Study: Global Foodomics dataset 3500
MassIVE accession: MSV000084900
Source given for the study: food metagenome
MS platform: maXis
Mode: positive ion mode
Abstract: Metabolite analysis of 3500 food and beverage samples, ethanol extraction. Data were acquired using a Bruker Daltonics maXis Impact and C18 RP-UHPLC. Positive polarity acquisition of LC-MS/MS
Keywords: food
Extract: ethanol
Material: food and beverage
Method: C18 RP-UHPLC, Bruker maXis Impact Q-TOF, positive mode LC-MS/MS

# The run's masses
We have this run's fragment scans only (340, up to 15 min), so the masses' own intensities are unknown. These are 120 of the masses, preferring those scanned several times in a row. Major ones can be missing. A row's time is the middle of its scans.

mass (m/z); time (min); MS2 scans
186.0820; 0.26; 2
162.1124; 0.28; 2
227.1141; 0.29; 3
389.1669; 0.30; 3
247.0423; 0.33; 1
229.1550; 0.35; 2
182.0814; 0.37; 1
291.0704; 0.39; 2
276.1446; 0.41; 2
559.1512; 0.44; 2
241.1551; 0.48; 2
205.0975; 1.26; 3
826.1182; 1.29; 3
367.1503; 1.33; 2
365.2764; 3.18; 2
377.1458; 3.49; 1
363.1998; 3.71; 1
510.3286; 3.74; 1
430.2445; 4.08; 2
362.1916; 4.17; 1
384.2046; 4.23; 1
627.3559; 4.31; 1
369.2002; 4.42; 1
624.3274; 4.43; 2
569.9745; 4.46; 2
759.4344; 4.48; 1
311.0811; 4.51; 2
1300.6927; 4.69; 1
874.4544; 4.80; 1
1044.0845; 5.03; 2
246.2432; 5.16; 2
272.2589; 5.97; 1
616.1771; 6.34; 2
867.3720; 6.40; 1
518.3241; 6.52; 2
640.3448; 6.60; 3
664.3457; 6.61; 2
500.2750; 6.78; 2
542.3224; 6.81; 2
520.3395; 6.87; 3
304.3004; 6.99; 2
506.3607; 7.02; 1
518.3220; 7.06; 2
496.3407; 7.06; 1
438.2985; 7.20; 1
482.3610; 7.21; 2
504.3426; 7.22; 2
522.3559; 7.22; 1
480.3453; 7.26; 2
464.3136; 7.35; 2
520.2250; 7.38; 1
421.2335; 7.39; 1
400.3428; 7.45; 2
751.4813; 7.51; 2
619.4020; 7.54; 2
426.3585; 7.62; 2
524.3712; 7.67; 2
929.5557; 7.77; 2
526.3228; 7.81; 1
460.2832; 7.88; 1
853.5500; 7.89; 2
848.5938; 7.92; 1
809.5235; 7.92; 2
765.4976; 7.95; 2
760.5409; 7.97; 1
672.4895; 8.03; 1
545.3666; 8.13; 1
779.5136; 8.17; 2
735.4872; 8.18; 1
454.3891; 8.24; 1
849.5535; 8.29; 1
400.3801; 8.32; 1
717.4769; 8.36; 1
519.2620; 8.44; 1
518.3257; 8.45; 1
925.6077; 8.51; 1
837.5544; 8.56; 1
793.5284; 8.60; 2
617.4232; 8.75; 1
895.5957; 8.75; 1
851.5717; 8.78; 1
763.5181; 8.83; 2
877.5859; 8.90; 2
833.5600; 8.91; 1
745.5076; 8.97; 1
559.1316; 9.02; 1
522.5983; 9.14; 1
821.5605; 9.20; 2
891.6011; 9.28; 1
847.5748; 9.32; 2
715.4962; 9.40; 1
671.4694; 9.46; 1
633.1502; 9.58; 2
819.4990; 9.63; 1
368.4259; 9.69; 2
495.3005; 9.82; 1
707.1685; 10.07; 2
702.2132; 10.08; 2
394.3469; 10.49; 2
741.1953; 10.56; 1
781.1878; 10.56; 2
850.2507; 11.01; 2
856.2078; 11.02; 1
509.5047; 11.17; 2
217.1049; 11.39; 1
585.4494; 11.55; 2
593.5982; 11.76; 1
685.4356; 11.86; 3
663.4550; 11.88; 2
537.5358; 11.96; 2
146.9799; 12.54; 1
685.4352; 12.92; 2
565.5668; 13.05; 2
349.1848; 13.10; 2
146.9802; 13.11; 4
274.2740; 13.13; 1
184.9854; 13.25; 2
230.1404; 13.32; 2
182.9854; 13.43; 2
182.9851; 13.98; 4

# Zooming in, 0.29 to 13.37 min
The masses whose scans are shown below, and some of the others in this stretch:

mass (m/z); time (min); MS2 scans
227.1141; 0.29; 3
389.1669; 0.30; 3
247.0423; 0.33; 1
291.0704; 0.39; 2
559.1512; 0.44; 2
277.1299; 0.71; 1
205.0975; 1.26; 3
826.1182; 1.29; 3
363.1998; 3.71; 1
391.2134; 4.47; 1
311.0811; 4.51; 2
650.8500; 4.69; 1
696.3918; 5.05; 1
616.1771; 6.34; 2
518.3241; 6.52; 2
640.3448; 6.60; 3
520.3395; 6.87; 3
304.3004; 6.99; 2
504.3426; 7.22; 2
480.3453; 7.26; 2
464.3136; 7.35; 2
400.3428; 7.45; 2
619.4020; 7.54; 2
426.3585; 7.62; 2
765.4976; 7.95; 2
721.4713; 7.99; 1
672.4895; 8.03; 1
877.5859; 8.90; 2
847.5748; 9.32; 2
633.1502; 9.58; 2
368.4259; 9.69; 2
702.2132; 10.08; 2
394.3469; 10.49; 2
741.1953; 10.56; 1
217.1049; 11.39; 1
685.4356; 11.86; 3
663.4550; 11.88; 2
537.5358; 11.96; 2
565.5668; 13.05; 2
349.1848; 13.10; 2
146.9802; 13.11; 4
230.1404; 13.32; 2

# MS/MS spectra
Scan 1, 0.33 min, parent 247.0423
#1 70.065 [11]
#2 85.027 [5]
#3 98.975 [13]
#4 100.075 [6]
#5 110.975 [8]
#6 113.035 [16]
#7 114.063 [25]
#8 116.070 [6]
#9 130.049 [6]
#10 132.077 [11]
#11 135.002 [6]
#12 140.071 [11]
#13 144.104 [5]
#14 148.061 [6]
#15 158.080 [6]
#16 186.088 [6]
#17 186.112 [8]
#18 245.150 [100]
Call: No annotation.

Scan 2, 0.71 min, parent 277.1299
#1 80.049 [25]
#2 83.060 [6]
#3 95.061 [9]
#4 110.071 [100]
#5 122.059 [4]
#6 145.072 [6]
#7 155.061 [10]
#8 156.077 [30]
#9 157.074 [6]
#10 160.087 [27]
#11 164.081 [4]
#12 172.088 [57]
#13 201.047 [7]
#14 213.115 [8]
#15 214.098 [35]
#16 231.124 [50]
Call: Likely O=C(CCn1cccc1)NC(Cc1cnc[nH]1)C(=O)O (C13H16N4O3, [M+H]+).
Structure candidates for C13H16N4O3 [M+H]+, most likely first: O=C(CCn1cccc1)NC(Cc1cnc[nH]1)C(=O)O 75%; none of these 25%
Annotated peaks: 80.049 = C5H6N+ (piece *Cn1cccc1); 83.060 = C4H7N2+ (piece *Cc1cnc[nH]1); 95.061 = C5H7N2+; 110.071 = C5H8N3+ histidine immonium; 145.072 = C4H9N4O2+; 155.061 = C10H7N2+; 156.077 = C6H10N3O2+ (piece *NC(Cc1cnc[nH]1)C(=O)O); 160.087 = C9H10N3+; 172.088 = C10H10N3+; 214.098 = C12H12N3O+ (loss of CH5NO2); 231.124 = C12H15N4O+ (loss of CH2O2)

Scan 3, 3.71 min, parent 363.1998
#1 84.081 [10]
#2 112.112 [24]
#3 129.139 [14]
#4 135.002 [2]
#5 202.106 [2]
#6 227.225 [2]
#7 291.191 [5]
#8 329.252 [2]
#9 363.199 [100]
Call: Likely formula C16H28N4O4 ([M+Na]+, ion C16H28N4NaO4+). Another ion of the same compound would help confirm this.
Annotated peaks: 84.081 = C5H10N+; 112.112 = C7H14N+; 129.139 = C7H17N2+; 202.106 = C7H17NNaO4+; 363.199 = C16H28N4NaO4+ (precursor)

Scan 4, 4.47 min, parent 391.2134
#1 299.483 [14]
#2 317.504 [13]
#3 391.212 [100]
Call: Ion formula probably C22H31O6+. A better scan would help confirm this.

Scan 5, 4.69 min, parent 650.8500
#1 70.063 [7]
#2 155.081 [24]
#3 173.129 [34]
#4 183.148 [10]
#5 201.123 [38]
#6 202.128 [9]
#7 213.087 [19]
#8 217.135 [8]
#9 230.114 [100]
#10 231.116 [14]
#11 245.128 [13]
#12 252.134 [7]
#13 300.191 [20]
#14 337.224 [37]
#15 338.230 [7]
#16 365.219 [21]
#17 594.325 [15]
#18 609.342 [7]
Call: Low-mass fragments fit 173.129 C8H17N2O2+, 155.081 C7H11N2O2+.

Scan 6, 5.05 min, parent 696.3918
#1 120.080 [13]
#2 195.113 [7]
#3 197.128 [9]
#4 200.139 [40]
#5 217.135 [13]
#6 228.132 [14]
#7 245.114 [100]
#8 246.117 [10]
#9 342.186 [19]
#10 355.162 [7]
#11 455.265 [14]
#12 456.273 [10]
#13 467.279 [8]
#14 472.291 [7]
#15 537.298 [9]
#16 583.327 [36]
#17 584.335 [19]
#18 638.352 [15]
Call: Low-mass fragments fit 120.080 C8H10N+.

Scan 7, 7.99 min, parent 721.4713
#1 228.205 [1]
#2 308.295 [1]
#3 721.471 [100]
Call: The ion is C35H70NaO13+. Another ion of the same compound would help confirm this.

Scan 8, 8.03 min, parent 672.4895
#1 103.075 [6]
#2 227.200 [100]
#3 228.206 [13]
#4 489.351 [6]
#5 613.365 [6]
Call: [M+NH4]+ of C33H66O12; a weak lead is CCCCCCCCCCCC(=O)OCCOCCOCCOCCOCCOCCOCCOCCOCCOCCOC or something close to it. Class: Fatty Acyls.
Annotated peaks: 103.075 = C5H11O2+; 227.200 = C14H27O2+

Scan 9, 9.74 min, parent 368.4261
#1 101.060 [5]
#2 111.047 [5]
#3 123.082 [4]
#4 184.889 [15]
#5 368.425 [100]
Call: Ion formula probably C25H54N+.

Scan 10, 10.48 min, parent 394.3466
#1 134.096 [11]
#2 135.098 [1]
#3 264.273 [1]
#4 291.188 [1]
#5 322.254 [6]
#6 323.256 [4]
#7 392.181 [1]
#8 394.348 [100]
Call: [M+H]+ of C28H43N; probably DODPA, CC(C)(C)CC(C)(C)c1ccc(Nc2ccc(C(C)(C)CC(C)(C)C)cc2)cc1 or a near isomer. A better scan would help confirm this.
Structure candidates for C28H43N [M+H]+, most likely first: DODPA, CC(C)(C)CC(C)(C)c1ccc(Nc2ccc(C(C)(C)CC(C)(C)C)cc2)cc1 43%; CCCCCC(C)(C)c1ccc(Nc2ccc(C(C)(C)CCCCC)cc2)cc1 9%; CCCC(C)C(C)(C)c1ccc(Nc2ccc(C(C)(C)C(C)CCC)cc2)cc1 3%; none of these 45%
Annotated peaks: 134.096 = C9H12N+; 322.254 = C23H32N+ (loss of C5H12); 394.348 = C28H44N+ (precursor)

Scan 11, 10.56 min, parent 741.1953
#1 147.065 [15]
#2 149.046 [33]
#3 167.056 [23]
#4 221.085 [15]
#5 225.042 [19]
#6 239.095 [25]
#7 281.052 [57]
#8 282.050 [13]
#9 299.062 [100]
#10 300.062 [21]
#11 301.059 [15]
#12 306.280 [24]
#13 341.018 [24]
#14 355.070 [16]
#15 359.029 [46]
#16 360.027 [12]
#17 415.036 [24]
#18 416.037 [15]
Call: Low-mass fragments fit 167.056 C6H7N4O2+, 147.065 C6H11O4+.

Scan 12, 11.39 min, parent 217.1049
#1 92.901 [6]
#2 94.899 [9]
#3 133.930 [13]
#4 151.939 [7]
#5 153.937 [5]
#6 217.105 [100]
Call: Reads as inorganic or metal-containing ion. A better scan would help confirm this.

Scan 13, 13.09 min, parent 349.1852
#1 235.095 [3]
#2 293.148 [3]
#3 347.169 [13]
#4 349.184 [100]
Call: Ion formula probably C15H26N4NaO4+.

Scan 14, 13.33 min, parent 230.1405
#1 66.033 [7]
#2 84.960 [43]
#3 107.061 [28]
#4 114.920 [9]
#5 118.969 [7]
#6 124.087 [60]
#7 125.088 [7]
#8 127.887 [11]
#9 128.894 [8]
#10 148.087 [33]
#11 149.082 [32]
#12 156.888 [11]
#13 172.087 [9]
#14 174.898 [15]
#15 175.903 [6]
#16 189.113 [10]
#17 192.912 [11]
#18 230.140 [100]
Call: Ion formula probably C12H16N5+. A better scan would help confirm this.
Annotated peaks: 66.033 = C4H4N+; 107.061 = C6H7N2+; 124.087 = C6H10N3+; 148.087 = C8H10N3+ (loss of C4H6N2); 149.082 = C7H9N4+ (loss of C5H7N); 172.087 = C10H10N3+ (loss of C2H6N2); 189.113 = C10H13N4+ (loss of C2H3N); 230.140 = C12H16N5+ (precursor)

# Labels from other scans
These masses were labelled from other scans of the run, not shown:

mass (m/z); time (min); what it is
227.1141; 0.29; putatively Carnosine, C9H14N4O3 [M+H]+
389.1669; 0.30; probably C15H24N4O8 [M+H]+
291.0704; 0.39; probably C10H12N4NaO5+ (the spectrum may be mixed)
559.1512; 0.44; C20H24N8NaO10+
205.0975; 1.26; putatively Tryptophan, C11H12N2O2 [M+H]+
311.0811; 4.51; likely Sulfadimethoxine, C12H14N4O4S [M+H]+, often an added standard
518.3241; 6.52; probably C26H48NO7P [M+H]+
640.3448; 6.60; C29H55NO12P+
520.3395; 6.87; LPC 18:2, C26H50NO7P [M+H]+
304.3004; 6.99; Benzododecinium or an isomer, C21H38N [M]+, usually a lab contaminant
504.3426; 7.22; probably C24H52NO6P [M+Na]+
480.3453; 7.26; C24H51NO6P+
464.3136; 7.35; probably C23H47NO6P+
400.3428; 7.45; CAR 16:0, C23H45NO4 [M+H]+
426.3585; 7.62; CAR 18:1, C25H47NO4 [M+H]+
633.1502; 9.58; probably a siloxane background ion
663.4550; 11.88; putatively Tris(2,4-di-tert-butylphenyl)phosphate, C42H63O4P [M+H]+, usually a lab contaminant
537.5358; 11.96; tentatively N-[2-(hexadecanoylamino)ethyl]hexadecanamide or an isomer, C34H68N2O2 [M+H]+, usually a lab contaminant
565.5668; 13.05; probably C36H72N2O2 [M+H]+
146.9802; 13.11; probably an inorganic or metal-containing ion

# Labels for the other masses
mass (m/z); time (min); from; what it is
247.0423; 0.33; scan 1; unlabelled
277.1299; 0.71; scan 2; likely O=C(CCn1cccc1)NC(Cc1cnc[nH]1)C(=O)O, C13H16N4O3 [M+H]+
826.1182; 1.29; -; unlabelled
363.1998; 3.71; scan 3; probably C16H28N4O4 [M+Na]+
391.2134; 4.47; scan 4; tentatively C22H31O6+
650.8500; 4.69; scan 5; unlabelled
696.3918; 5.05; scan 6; unlabelled
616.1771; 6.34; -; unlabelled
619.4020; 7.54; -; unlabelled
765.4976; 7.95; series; likely an ethoxylated polymer, in a series with steps of C2H4O
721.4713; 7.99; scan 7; probably C35H70NaO13+, in a PEG-type series, so probably a contaminant
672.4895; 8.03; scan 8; tentatively CCCCCCCCCCCC(=O)OCCOCCOCCOCCOCCOCCOCCOCCOCCOCCOC or an isomer, C33H66O12 [M+NH4]+, usually a lab contaminant
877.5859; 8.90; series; likely an ethoxylated polymer, in a series with steps of C2H4O
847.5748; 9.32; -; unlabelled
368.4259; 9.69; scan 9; tentatively C25H54N+
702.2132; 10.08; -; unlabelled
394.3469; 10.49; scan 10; likely DODPA or an isomer, C28H43N [M+H]+, usually a lab contaminant
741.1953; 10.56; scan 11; unlabelled
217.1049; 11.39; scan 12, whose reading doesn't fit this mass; unlabelled
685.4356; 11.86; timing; probably [M+Na]+ of the molecule that gives 663.4550 (putatively Tris(2,4-di-tert-butylphenyl)phosphate), usually a lab contaminant
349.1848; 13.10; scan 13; tentatively C15H26N4NaO4+
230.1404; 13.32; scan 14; tentatively C12H16N5+

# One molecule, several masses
- At 11.88 min, 2 masses probably come from one molecule, putatively Tris(2,4-di-tert-butylphenyl)phosphate (C42H63O4P), usually a lab contaminant: 663.4550 [M+H]+ and 685.4356 [M+Na]+.